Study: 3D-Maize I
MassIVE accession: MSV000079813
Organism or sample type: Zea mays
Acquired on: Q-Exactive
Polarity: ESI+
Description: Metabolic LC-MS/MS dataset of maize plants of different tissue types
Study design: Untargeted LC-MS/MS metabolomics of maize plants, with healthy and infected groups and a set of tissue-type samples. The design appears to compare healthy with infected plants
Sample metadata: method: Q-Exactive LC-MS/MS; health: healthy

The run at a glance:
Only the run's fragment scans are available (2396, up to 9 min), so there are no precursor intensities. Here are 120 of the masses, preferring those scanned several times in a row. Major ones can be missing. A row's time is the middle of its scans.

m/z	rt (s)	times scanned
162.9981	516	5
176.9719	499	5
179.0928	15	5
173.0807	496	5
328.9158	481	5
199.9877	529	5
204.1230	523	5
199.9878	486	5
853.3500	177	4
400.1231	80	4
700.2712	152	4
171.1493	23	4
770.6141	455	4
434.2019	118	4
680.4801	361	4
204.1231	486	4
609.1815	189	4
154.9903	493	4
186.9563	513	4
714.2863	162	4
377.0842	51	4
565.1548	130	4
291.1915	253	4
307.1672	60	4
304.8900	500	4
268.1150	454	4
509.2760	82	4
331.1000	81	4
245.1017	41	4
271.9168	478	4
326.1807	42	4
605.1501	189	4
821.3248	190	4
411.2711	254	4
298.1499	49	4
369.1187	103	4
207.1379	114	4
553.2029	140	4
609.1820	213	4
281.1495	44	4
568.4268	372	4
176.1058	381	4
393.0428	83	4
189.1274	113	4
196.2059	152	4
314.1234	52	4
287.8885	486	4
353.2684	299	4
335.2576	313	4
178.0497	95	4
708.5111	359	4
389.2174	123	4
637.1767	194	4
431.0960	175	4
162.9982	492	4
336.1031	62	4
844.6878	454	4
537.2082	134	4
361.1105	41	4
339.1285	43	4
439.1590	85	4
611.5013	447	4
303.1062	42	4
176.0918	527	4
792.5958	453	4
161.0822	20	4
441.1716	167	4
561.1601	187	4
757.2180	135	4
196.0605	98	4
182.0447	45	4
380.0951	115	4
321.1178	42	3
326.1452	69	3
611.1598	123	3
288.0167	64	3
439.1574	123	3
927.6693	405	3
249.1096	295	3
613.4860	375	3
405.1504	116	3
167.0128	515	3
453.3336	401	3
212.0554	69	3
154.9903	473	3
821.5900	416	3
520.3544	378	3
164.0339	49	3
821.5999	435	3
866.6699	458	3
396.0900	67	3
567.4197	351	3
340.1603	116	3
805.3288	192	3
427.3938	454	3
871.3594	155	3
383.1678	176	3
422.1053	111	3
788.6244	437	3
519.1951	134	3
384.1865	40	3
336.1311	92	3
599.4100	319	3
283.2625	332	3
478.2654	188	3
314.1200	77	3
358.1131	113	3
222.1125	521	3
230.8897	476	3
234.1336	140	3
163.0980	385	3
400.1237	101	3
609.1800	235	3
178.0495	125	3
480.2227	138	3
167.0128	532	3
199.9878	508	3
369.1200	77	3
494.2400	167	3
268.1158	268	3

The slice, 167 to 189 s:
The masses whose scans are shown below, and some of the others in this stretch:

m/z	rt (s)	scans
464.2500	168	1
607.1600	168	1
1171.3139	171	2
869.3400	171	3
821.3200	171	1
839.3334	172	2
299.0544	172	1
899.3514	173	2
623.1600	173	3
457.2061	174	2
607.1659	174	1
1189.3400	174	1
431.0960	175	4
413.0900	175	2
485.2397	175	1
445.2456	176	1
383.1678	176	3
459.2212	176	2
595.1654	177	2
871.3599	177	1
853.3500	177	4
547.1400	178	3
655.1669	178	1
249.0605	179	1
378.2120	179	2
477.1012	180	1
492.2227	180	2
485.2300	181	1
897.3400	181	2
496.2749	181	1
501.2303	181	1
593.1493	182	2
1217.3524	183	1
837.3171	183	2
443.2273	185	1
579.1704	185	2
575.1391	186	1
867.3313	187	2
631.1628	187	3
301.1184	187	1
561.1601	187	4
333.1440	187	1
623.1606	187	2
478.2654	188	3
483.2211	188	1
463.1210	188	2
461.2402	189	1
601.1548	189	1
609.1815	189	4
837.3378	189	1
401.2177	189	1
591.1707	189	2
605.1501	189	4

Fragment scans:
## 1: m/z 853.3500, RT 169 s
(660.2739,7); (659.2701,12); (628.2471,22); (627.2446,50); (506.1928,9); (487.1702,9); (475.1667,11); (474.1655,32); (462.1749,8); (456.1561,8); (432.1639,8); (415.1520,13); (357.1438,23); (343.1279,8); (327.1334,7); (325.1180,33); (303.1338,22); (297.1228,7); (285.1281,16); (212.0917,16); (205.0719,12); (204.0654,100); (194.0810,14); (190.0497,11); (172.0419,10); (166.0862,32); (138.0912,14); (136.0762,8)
C42H53N4O15+; most likely C42H52N4O15 as [M+H]+. No structure assigned. Likely class: Tetrapyrroles and derivatives.
Peaks: m/z 660.2739 C39H38N3O7+; m/z 506.1928 C27H28N3O7+; m/z 474.1655 C26H24N3O6+; m/z 456.1561 C26H22N3O5+; m/z 415.1520 C21H23N2O7+; m/z 357.1438 C19H21N2O5+; m/z 343.1279 C18H19N2O5+; m/z 327.1334 C18H19N2O4+; m/z 325.1180 C18H17N2O4+; m/z 303.1338 C16H19N2O4+; m/z 297.1228 C17H17N2O3+; m/z 285.1281 C21H17O+; m/z 212.0917 C10H14NO4+; m/z 204.0654 C11H10NO3+; m/z 194.0810 C10H12NO3+; m/z 190.0497 C10H8NO3+; m/z 166.0862 C9H12NO2+; m/z 138.0912 C8H12NO+; m/z 136.0762 C8H10NO+

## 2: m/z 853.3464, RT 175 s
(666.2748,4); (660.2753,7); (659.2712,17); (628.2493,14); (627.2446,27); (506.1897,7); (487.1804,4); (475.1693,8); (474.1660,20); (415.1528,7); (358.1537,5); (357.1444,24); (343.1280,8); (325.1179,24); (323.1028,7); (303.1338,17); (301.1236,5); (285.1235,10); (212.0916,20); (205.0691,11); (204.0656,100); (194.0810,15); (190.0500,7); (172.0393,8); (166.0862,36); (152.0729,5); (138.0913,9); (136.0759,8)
C42H53N4O15+; most likely C42H52N4O15 as [M+H]+. No structure assigned. Likely class: Tetrapyrroles and derivatives.
Peaks: m/z 666.2748 C32H44NO14+; m/z 628.2493 C31H38N3O11+; m/z 506.1897 C21H32NO13+; m/z 474.1660 C26H24N3O6+; m/z 357.1444 C19H21N2O5+; m/z 343.1280 C18H19N2O5+; m/z 325.1179 C18H17N2O4+; m/z 323.1028 C18H15N2O4+; m/z 303.1338 C16H19N2O4+; m/z 285.1235 C16H17N2O3+; m/z 212.0916 C10H14NO4+; m/z 204.0656 C11H10NO3+; m/z 194.0810 C10H12NO3+; m/z 190.0500 C10H8NO3+; m/z 172.0393 C10H6NO2+; m/z 166.0862 C9H12NO2+; m/z 138.0913 C8H12NO+; m/z 136.0759 C8H10NO+

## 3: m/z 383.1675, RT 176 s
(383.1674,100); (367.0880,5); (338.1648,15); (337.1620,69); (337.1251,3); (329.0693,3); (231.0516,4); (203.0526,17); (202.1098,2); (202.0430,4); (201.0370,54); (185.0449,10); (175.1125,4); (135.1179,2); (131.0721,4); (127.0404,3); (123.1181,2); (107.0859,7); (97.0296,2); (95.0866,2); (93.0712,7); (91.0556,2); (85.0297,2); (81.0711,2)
C17H28NaO8+; most likely C17H28O8 as [M+Na]+. No structure assigned.
Peaks: m/z 383.1674 C17H28NaO8+ (precursor); m/z 337.1620 C16H26NaO6+; m/z 337.1251 C15H22NaO7+; m/z 231.0516 C9H11O7+; m/z 203.0526 C6H12NaO6+; m/z 201.0370 C6H10NaO6+; m/z 185.0449 C8H9O5+; m/z 175.1125 C12H15O+; m/z 107.0859 C8H11+

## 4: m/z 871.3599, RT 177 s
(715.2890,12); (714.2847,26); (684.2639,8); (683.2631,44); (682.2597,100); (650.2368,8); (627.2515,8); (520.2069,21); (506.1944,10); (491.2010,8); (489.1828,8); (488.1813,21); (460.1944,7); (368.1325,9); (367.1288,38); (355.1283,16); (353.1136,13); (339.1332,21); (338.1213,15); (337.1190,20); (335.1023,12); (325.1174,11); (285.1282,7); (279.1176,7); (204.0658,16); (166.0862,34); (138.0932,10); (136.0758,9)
Tentative composition C42H55N4O16+. Another ion of the same compound would help confirm this.
Peaks: m/z 650.2368 C33H36N3O11+; m/z 627.2515 C27H39N4O13+; m/z 520.2069 C28H30N3O7+; m/z 506.1944 C27H28N3O7+; m/z 488.1813 C27H26N3O6+; m/z 460.1944 C19H30N3O10+; m/z 367.1288 C20H19N2O5+; m/z 355.1283 C19H19N2O5+; m/z 353.1136 C19H17N2O5+; m/z 339.1332 C19H19N2O4+; m/z 337.1190 C19H17N2O4+; m/z 335.1023 C19H15N2O4+; m/z 325.1174 C18H17N2O4+; m/z 285.1282 C21H17O+; m/z 279.1176 C22H15+; m/z 204.0658 C11H10NO3+; m/z 166.0862 C9H12NO2+; m/z 136.0758 C8H10NO+

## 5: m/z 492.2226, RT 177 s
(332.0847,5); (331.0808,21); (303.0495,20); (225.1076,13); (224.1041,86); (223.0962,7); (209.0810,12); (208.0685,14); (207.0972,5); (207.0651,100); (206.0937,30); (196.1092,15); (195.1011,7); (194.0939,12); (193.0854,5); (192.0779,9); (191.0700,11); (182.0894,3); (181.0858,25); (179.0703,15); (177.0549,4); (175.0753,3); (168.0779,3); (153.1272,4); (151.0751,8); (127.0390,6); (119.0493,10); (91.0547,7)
C25H34NO9+; most likely C25H30O9 as [M+NH4]+. No structure assigned.
Peaks: m/z 331.0808 C17H15O7+; m/z 303.0495 C15H11O7+; m/z 224.1041 C12H16O4+•; m/z 223.0962 C12H15O4+; m/z 209.0810 C11H13O4+; m/z 207.0651 C11H11O4+; m/z 206.0937 C12H14O3+•; m/z 196.1092 C11H16O3+•; m/z 195.1011 C11H15O3+; m/z 194.0939 C11H14O3+•; m/z 193.0854 C11H13O3+; m/z 191.0700 C11H11O3+; m/z 181.0858 C10H13O3+; m/z 179.0703 C10H11O3+; m/z 151.0751 C9H11O2+; m/z 127.0390 C6H7O3+; m/z 119.0493 C8H7O+; m/z 91.0547 C7H7+
Chance of each structure for C25H30O9 [M+NH4]+: COc1cc(C(OC(C)=O)C(C)Oc2c(OC)cc(C=CC=O)cc2OC)cc(OC)c1OC (in silico): 19%; other: 81%

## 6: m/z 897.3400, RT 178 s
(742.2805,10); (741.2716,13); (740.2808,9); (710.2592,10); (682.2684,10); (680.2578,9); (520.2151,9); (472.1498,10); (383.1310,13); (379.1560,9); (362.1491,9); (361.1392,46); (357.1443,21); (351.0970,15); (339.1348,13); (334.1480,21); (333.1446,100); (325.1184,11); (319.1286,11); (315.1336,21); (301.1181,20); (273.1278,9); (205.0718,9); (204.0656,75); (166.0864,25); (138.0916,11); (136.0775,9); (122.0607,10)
Low-mass fragments fit 138.0916 C8H12NO+, 122.0607 C7H8NO+.

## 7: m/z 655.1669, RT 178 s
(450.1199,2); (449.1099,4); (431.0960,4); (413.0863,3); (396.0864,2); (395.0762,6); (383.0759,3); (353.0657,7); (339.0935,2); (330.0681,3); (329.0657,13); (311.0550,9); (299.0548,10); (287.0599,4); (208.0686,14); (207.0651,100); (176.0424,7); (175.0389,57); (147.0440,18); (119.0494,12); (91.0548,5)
C32H31O15+; most likely C32H30O15 as [M+H]+. No structure assigned. Likely class: Flavonoids.
Peaks: m/z 449.1099 C21H21O11+; m/z 431.0960 C21H19O10+; m/z 395.0762 C21H15O8+; m/z 353.0657 C19H13O7+; m/z 329.0657 C17H13O7+; m/z 311.0550 C17H11O6+; m/z 299.0548 C16H11O6+; m/z 207.0651 C11H11O4+; m/z 175.0389 C10H7O3+; m/z 147.0440 C9H7O2+; m/z 119.0494 C8H7O+; m/z 91.0548 C7H7+
Chance of each structure for C32H30O15 [M+H]+: COc1cc(C=CC(=O)OC2C(c3c(O)cc4oc(-c5ccc(O)c(O)c5)cc(=O)c4c3O)OC(CO)C(O)C2O)cc(OC)c1O (in silico): 16%; COc1cc(C=CC(=O)Oc2cc3oc(-c4ccc(O)c(O)c4)cc(=O)c3c(O)c2C2OC(CO)C(O)C(O)C2O)cc(OC)c1O (in silico): 5%; other: 79%

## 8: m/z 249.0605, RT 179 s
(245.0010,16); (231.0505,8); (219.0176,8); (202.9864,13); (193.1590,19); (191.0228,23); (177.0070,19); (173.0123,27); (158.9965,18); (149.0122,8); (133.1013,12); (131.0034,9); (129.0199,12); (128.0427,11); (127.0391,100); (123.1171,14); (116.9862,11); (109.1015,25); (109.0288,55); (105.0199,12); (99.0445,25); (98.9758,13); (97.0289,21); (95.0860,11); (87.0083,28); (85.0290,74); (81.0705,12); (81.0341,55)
Tentative composition C9H13O8+.
Peaks: m/z 231.0505 C9H11O7+; m/z 127.0391 C6H7O3+; m/z 109.0288 C6H5O2+; m/z 99.0445 C5H7O2+; m/z 97.0289 C5H5O2+; m/z 87.0083 C3H3O3+; m/z 85.0290 C4H5O2+; m/z 81.0705 C6H9+; m/z 81.0341 C5H5O+
Chance of each structure for C9H14O9 [M+H-H2O]+: O=C(O)CC(=O)OCC1OC(O)C(O)C(O)C1O: 12%; other: 88%

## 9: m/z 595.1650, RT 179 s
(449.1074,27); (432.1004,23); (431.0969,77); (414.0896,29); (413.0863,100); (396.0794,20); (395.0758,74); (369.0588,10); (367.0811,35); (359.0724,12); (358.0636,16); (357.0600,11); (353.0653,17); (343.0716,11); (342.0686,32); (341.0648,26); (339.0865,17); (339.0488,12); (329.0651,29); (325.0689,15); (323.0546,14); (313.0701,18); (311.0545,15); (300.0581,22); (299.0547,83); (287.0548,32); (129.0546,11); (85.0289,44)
The ion is C27H31O15+.
Peaks: m/z 449.1074 C21H21O11+; m/z 431.0969 C21H19O10+; m/z 413.0863 C21H17O9+; m/z 367.0811 C20H15O7+; m/z 357.0600 C18H13O8+; m/z 353.0653 C19H13O7+; m/z 341.0648 C18H13O7+; m/z 339.0865 C19H15O6+; m/z 329.0651 C17H13O7+; m/z 323.0546 C18H11O6+; m/z 313.0701 C17H13O6+; m/z 311.0545 C17H11O6+; m/z 299.0547 C16H11O6+; m/z 287.0548 C15H11O6+; m/z 129.0546 C6H9O3+; m/z 85.0289 C4H5O2+

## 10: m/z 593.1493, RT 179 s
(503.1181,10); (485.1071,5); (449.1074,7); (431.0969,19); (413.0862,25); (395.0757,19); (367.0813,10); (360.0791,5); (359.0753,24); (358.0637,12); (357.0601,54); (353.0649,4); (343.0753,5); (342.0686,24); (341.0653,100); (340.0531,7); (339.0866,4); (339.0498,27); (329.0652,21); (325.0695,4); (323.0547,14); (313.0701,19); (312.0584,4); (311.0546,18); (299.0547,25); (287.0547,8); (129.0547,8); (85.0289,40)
C27H29O15+; most likely C27H28O15 as [M+H]+. No structure assigned. Likely class: Flavonoids.
Peaks: m/z 503.1181 C24H23O12+; m/z 485.1071 C24H21O11+; m/z 449.1074 C21H21O11+; m/z 431.0969 C21H19O10+; m/z 413.0862 C21H17O9+; m/z 395.0757 C21H15O8+; m/z 367.0813 C20H15O7+; m/z 359.0753 C18H15O8+; m/z 357.0601 C18H13O8+; m/z 341.0653 C18H13O7+; m/z 339.0498 C18H11O7+; m/z 329.0652 C17H13O7+; m/z 323.0547 C18H11O6+; m/z 313.0701 C17H13O6+; m/z 311.0546 C17H11O6+; m/z 299.0547 C16H11O6+; m/z 287.0547 C15H11O6+; m/z 129.0547 C6H9O3+; m/z 85.0289 C4H5O2+

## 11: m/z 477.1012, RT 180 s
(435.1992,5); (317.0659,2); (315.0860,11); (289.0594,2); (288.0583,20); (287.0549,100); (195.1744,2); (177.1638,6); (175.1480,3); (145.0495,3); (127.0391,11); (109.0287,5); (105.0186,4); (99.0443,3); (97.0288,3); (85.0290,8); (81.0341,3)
C22H21O12+; most likely C22H20O12 as [M+H]+. No structure assigned. Likely class: Flavonoids.
Peaks: m/z 315.0860 C17H15O6+; m/z 287.0549 C15H11O6+; m/z 127.0391 C6H7O3+; m/z 109.0287 C6H5O2+; m/z 105.0186 C3H5O4+; m/z 85.0290 C4H5O2+
Chance of each structure for C22H20O12 [M+H]+: O=C(O)CC1OC(Oc2c(-c3ccc(O)cc3)oc3cc(O)cc(O)c3c2=O)C(O)C(O)C1O: 16%; other: 84%

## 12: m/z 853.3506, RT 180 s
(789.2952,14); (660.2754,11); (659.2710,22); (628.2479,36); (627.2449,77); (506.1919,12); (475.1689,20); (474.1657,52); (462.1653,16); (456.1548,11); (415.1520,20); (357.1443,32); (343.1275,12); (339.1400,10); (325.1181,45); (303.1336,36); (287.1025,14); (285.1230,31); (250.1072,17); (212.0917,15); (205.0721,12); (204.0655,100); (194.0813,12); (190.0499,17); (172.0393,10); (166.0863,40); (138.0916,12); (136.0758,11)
C42H53N4O15+; most likely C42H52N4O15 as [M+H]+. No structure assigned. Likely class: Tetrapyrroles and derivatives.
Peaks: m/z 506.1919 C27H28N3O7+; m/z 474.1657 C26H24N3O6+; m/z 462.1653 C25H24N3O6+; m/z 456.1548 C26H22N3O5+; m/z 415.1520 C21H23N2O7+; m/z 357.1443 C19H21N2O5+; m/z 343.1275 C15H21NO8+•; m/z 325.1181 C18H17N2O4+; m/z 303.1336 C16H19N2O4+; m/z 287.1025 C15H15N2O4+; m/z 285.1230 C16H17N2O3+; m/z 250.1072 C13H16NO4+; m/z 212.0917 C10H14NO4+; m/z 204.0655 C11H10NO3+; m/z 194.0813 C10H12NO3+; m/z 190.0499 C10H8NO3+; m/z 172.0393 C10H6NO2+; m/z 166.0863 C9H12NO2+; m/z 138.0916 C8H12NO+; m/z 136.0758 C8H10NO+

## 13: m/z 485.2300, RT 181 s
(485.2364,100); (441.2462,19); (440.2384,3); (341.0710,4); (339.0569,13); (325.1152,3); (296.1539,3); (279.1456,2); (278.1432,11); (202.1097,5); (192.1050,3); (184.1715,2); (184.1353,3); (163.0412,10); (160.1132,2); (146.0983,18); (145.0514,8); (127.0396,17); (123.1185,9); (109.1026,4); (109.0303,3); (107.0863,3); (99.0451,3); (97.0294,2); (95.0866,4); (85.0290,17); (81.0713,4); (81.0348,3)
Low-mass fragments fit 160.1132 C11H14N+, 127.0396 C6H7O3+, 107.0863 C8H11+, 99.0451 C5H7O2+, 97.0294 C5H5O2+, 95.0866 C7H11+, 85.0290 C4H5O2+.

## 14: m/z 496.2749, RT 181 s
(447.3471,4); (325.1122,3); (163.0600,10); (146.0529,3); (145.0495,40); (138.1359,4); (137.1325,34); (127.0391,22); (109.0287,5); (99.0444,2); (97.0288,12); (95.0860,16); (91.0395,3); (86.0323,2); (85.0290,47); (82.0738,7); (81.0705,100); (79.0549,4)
Tentatively Jasminoside N, CC(C)=CCCC(C)=CCOC1OC(COC2OC(CO)C(O)C(O)C2O)C(O)C(O)C1O or a related isomer (C22H38O11, [M+NH4]+). Likely class: Prenol lipids.
Peaks: m/z 163.0600 C6H11O5+; m/z 145.0495 C6H9O4+; m/z 137.1325 C10H17+; m/z 127.0391 C6H7O3+; m/z 109.0287 C6H5O2+; m/z 97.0288 C5H5O2+; m/z 95.0860 C7H11+; m/z 85.0290 C4H5O2+; m/z 81.0705 C6H9+; m/z 79.0549 C6H7+
Chance of each structure for C22H38O11 [M+NH4]+: Jasminoside N, CC(C)=CCCC(C)=CCOC1OC(COC2OC(CO)C(O)C(O)C2O)C(O)C(O)C1O: 12%; C=CC(C)(CCC=C(C)C)OC1OC(CO)C(OC2OC(CO)C(O)C(O)C2O)C(O)C1O: 9%; CC(C)=CCCC(C)=CCOC1OC(CO)C(OC2OC(CO)C(O)C(O)C2O)C(O)C1O: 6%; C=CC(C)(CCC=C(C)C)OC1OC(COC2OC(CO)C(O)C(O)C2O)C(O)C(O)C1O (in silico): 3%; other: 70%

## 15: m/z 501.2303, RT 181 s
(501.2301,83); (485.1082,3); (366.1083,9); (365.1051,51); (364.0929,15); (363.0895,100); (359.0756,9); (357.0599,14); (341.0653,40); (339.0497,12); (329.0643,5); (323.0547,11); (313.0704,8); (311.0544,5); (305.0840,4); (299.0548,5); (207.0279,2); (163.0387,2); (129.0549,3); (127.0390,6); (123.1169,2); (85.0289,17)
Comes out with scan 14, and the two masses fit one molecule, C22H38O11, as [M+NH4]+ there and [M+Na]+ here. The ion is then C22H38NaO11+.
Peaks: m/z 501.2301 C22H38NaO11+ (precursor); m/z 365.1051 C12H22NaO11+; m/z 363.0895 C12H20NaO11+; m/z 305.0840 C10H18NaO9+; m/z 127.0390 C6H7O3+; m/z 85.0289 C4H5O2+
Chance of each structure for C22H38O11 [M+Na]+: C=CC(C)(CCC=C(C)C)OC1OC(COC2OC(CO)C(O)C(O)C2O)C(O)C(O)C1O (in silico): 9%; Jasminoside N, CC(C)=CCCC(C)=CCOC1OC(COC2OC(CO)C(O)C(O)C2O)C(O)C(O)C1O: 6%; C=CC(C)(CCC=C(C)C)OC1OC(CO)C(OC2OC(CO)C(O)C(O)C2O)C(O)C1O: 6%; other: 79%

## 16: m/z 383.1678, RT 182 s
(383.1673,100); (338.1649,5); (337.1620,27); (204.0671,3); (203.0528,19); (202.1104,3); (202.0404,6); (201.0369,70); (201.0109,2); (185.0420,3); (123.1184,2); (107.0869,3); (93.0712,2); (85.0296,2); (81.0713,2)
C17H28NaO8+; most likely C17H28O8 as [M+Na]+. No structure assigned.
Peaks: m/z 383.1673 C17H28NaO8+ (precursor); m/z 337.1620 C16H26NaO6+; m/z 203.0528 C6H12NaO6+; m/z 201.0369 C6H10NaO6+; m/z 185.0420 C6H10NaO5+

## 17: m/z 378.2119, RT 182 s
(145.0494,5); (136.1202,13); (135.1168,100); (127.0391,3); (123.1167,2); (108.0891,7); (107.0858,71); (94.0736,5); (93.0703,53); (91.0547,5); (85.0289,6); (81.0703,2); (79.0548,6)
Appears at about the same time as scan 3, and the two masses fit one molecule, C17H28O8, as [M+Na]+ there and [M+NH4]+ here. So this ion is probably C17H32NO8+.
Peaks: m/z 145.0494 C6H9O4+; m/z 135.1168 C10H15+; m/z 107.0858 C8H11+; m/z 93.0703 C7H9+; m/z 91.0547 C7H7+; m/z 85.0289 C4H5O2+; m/z 79.0548 C6H7+

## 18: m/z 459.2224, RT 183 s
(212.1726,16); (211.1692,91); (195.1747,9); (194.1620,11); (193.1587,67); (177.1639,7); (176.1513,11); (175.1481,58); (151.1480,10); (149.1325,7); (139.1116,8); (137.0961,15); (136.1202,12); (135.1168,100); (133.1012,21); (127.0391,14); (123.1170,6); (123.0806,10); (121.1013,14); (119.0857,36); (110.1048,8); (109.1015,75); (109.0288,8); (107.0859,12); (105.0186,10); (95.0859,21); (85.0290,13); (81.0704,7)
Tentatively CC1=CC(=O)CC(C)(C)C1CCC(C)OC1OC(COC(=O)CC(=O)O)C(O)C(O)C1O or a related isomer (C22H34O10, [M+H]+). Likely class: Fatty Acyls.
Peaks: m/z 211.1692 C13H23O2+; m/z 195.1747 C13H23O+; m/z 193.1587 C13H21O+; m/z 177.1639 C13H21+; m/z 175.1481 C13H19+; m/z 151.1480 C11H19+; m/z 149.1325 C11H17+; m/z 139.1116 C9H15O+; m/z 137.0961 C9H13O+; m/z 135.1168 C10H15+; m/z 133.1012 C10H13+; m/z 127.0391 C6H7O3+; m/z 123.1170 C9H15+; m/z 123.0806 C8H11O+; m/z 121.1013 C9H13+; m/z 119.0857 C9H11+; m/z 109.1015 C8H13+; m/z 109.0288 C6H5O2+; m/z 107.0859 C8H11+; m/z 105.0186 C3H5O4+; m/z 95.0859 C7H11+; m/z 85.0290 C4H5O2+; m/z 81.0704 C6H9+

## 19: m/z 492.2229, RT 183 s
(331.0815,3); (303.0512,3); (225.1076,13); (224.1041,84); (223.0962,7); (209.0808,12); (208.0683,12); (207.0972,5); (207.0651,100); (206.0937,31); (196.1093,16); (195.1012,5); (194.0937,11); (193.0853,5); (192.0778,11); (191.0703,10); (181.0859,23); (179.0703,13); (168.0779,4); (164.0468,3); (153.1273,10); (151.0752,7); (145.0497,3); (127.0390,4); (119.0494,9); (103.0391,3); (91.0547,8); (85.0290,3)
C25H34NO9+; most likely C25H30O9 as [M+NH4]+. No structure assigned.
Peaks: m/z 224.1041 C12H16O4+•; m/z 223.0962 C12H15O4+; m/z 209.0808 C11H13O4+; m/z 207.0651 C11H11O4+; m/z 206.0937 C12H14O3+•; m/z 196.1093 C11H16O3+•; m/z 195.1012 C11H15O3+; m/z 194.0937 C11H14O3+•; m/z 192.0778 C11H12O3+•; m/z 191.0703 C11H11O3+; m/z 181.0859 C10H13O3+; m/z 179.0703 C10H11O3+; m/z 153.1273 C10H17O+; m/z 151.0752 C9H11O2+; m/z 119.0494 C8H7O+; m/z 91.0547 C7H7+
Chance of each structure for C25H30O9 [M+NH4]+: COc1cc(C(OC(C)=O)C(C)Oc2c(OC)cc(C=CC=O)cc2OC)cc(OC)c1OC (in silico): 19%; other: 81%

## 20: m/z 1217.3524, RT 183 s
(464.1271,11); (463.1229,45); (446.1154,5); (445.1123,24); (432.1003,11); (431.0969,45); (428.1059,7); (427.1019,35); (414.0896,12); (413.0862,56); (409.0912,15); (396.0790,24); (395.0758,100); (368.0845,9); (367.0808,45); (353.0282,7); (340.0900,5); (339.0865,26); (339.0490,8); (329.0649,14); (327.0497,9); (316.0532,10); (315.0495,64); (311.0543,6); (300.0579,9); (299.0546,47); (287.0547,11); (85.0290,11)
The ion is C56H65O30+.
Peaks: m/z 463.1229 C22H23O11+; m/z 445.1123 C22H21O10+; m/z 431.0969 C21H19O10+; m/z 427.1019 C22H19O9+; m/z 413.0862 C21H17O9+; m/z 409.0912 C22H17O8+; m/z 395.0758 C21H15O8+; m/z 367.0808 C20H15O7+; m/z 339.0865 C19H15O6+; m/z 339.0490 C18H11O7+; m/z 329.0649 C17H13O7+; m/z 327.0497 C17H11O7+; m/z 315.0495 C16H11O7+; m/z 311.0543 C17H11O6+; m/z 299.0546 C16H11O6+; m/z 287.0547 C15H11O6+; m/z 85.0290 C4H5O2+

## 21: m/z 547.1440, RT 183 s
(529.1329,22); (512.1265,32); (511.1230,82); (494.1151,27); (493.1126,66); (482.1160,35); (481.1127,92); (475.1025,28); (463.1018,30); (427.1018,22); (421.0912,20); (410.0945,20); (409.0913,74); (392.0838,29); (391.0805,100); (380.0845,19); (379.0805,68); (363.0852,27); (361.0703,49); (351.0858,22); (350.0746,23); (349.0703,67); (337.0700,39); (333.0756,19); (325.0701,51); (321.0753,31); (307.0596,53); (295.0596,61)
The ion is C26H27O13+. Likely class: Flavonoids.
Peaks: m/z 529.1329 C26H25O12+; m/z 511.1230 C26H23O11+; m/z 493.1126 C26H21O10+; m/z 481.1127 C25H21O10+; m/z 475.1025 C26H19O9+; m/z 463.1018 C25H19O9+; m/z 427.1018 C22H19O9+; m/z 421.0912 C23H17O8+; m/z 409.0913 C22H17O8+; m/z 379.0805 C21H15O7+; m/z 363.0852 C21H15O6+; m/z 351.0858 C20H15O6+; m/z 349.0703 C20H13O6+; m/z 337.0700 C19H13O6+; m/z 333.0756 C20H13O5+; m/z 325.0701 C18H13O6+; m/z 321.0753 C19H13O5+; m/z 307.0596 C18H11O5+; m/z 295.0596 C17H11O5+

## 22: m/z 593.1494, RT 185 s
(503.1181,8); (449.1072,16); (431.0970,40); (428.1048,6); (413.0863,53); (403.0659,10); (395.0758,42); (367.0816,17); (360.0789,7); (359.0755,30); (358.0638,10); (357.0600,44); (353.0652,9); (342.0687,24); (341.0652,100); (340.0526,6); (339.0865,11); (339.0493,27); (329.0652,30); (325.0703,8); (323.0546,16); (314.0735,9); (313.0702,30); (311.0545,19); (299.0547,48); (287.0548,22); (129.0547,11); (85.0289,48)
C27H29O15+; most likely C27H28O15 as [M+H]+. No structure assigned. Likely class: Flavonoids.
Peaks: m/z 503.1181 C24H23O12+; m/z 449.1072 C21H21O11+; m/z 431.0970 C21H19O10+; m/z 413.0863 C21H17O9+; m/z 403.0659 C19H15O10+; m/z 395.0758 C21H15O8+; m/z 367.0816 C20H15O7+; m/z 359.0755 C18H15O8+; m/z 357.0600 C18H13O8+; m/z 353.0652 C19H13O7+; m/z 341.0652 C18H13O7+; m/z 339.0865 C19H15O6+; m/z 339.0493 C18H11O7+; m/z 329.0652 C17H13O7+; m/z 325.0703 C18H13O6+; m/z 323.0546 C18H11O6+; m/z 313.0702 C17H13O6+; m/z 311.0545 C17H11O6+; m/z 299.0547 C16H11O6+; m/z 287.0548 C15H11O6+; m/z 129.0547 C6H9O3+; m/z 85.0289 C4H5O2+

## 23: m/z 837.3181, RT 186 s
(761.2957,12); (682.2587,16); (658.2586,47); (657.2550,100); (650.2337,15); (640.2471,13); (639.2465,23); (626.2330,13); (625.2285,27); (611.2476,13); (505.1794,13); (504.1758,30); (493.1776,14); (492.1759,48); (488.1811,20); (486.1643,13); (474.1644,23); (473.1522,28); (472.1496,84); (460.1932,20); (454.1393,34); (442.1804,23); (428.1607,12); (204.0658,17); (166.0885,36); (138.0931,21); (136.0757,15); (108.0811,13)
C41H49N4O15+; most likely C41H48N4O15 as [M+H]+. No structure assigned. A better scan would help confirm this.
Peaks: m/z 761.2957 C40H45N2O13+; m/z 650.2337 C33H36N3O11+; m/z 640.2471 C39H34N3O6+; m/z 504.1758 C27H26N3O7+; m/z 492.1759 C26H26N3O7+; m/z 488.1811 C27H26N3O6+; m/z 486.1643 C24H26N2O9+•; m/z 474.1644 C23H26N2O9+•; m/z 472.1496 C26H22N3O6+; m/z 454.1393 C26H20N3O5+; m/z 442.1804 C31H24NO2+; m/z 428.1607 C25H22N3O4+; m/z 204.0658 C11H10NO3+; m/z 136.0757 C8H10NO+; m/z 108.0811 C7H10N+

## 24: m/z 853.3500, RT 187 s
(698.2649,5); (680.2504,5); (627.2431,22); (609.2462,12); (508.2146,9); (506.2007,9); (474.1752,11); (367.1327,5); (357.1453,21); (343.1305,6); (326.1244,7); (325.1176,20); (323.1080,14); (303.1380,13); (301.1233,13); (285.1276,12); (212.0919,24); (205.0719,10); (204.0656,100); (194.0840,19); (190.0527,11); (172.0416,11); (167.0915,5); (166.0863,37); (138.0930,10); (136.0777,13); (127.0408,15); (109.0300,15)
Tentative composition C42H53N4O15+. Likely class: Tetrapyrroles and derivatives.
Peaks: m/z 680.2504 C39H38NO10+; m/z 609.2462 C32H37N2O10+; m/z 357.1453 C19H21N2O5+; m/z 343.1305 C18H19N2O5+; m/z 326.1244 C15H20NO7+; m/z 325.1176 C18H17N2O4+; m/z 303.1380 C21H19O2+; m/z 285.1276 C21H17O+; m/z 212.0919 C10H14NO4+; m/z 204.0656 C11H10NO3+; m/z 194.0840 C13H10N2+•; m/z 166.0863 C9H12NO2+

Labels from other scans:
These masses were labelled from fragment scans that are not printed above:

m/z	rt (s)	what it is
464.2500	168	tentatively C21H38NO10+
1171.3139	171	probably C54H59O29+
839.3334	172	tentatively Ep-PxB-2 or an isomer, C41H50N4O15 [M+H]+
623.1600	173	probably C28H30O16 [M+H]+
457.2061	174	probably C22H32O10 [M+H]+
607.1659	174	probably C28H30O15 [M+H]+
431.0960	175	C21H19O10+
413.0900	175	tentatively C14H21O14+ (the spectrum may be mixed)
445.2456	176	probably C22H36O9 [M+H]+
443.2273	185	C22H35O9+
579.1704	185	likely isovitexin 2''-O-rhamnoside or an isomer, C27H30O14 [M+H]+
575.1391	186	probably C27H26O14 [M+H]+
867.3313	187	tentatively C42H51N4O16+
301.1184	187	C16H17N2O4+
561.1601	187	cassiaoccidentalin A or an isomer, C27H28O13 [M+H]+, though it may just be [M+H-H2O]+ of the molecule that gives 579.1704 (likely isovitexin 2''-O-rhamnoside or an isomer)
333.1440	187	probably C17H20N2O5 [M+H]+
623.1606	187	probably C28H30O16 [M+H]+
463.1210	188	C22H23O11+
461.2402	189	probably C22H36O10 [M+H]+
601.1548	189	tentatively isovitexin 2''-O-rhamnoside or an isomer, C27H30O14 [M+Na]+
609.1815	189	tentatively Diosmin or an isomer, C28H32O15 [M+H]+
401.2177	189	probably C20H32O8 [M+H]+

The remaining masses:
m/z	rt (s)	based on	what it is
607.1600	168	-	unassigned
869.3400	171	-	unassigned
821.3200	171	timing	probably [M+H-H2O]+ of the molecule that gives 839.3334 (tentatively Ep-PxB-2 or an isomer)
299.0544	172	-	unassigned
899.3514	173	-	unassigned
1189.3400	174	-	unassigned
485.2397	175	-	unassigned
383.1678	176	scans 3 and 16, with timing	probably [M+Na]+ of the molecule that gives 378.2120 (C17H28O8)
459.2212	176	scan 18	tentatively CC1=CC(=O)CC(C)(C)C1CCC(C)OC1OC(COC(=O)CC(=O)O)C(O)C(O)C1O or an isomer, C22H34O10 [M+H]+
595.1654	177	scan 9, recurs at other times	C27H31O15+ (perhaps background, or a peak's tail)
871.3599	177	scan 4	tentatively C42H55N4O16+
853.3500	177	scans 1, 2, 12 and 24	probably C42H52N4O15 [M+H]+
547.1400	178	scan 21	C26H27O13+
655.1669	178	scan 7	probably C32H30O15 [M+H]+
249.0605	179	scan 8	tentatively C9H13O8+
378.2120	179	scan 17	probably C17H28O8 [M+NH4]+
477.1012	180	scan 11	probably C22H20O12 [M+H]+
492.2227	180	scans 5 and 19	probably C25H30O9 [M+NH4]+
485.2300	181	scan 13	unassigned
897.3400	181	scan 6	unassigned
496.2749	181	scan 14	tentatively Jasminoside N or an isomer, C22H38O11 [M+NH4]+
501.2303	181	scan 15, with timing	probably [M+Na]+ of the molecule that gives 496.2749 (tentatively Jasminoside N or an isomer)
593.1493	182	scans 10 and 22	probably C27H28O15 [M+H]+
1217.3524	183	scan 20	C56H65O30+
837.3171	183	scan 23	probably C41H48N4O15 [M+H]+
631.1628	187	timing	probably [M+Na]+ of the molecule that gives 609.1815 (tentatively Diosmin or an isomer)
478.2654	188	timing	probably [M+NH4]+ of the molecule that gives 461.2402 (C22H36O10)
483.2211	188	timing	probably [M+Na]+ of the molecule that gives 461.2402 (C22H36O10)
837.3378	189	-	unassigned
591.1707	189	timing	probably [M+H-H2O]+ of the molecule that gives 609.1815 (tentatively Diosmin or an isomer)
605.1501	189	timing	probably [M+H-H2O]+ of the molecule that gives 623.1606 (C28H30O16)

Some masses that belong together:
- At 172 s, 2 masses probably come from one molecule, tentatively Ep-PxB-2 or an isomer (C41H50N4O15): 839.3334 [M+H]+ and 821.3200 [M+H-H2O]+.
- At 179 s, 2 masses probably come from one molecule, C17H28O8: 378.2120 [M+NH4]+ and 383.1678 [M+Na]+.
- At 181 s, 2 masses probably come from one molecule, tentatively Jasminoside N or an isomer (C22H38O11): 496.2749 [M+NH4]+ and 501.2303 [M+Na]+.
- At 187 s, 2 masses probably come from one molecule, C28H30O16: 623.1606 [M+H]+ and 605.1501 [M+H-H2O]+.
- At 189 s, 3 masses probably come from one molecule, C22H36O10: 461.2402 [M+H]+, 483.2211 [M+Na]+ and 478.2654 [M+NH4]+.
- At 189 s, 3 masses probably come from one molecule, tentatively Diosmin or an isomer (C28H32O15): 609.1815 [M+H]+, 631.1628 [M+Na]+ and 591.1707 [M+H-H2O]+.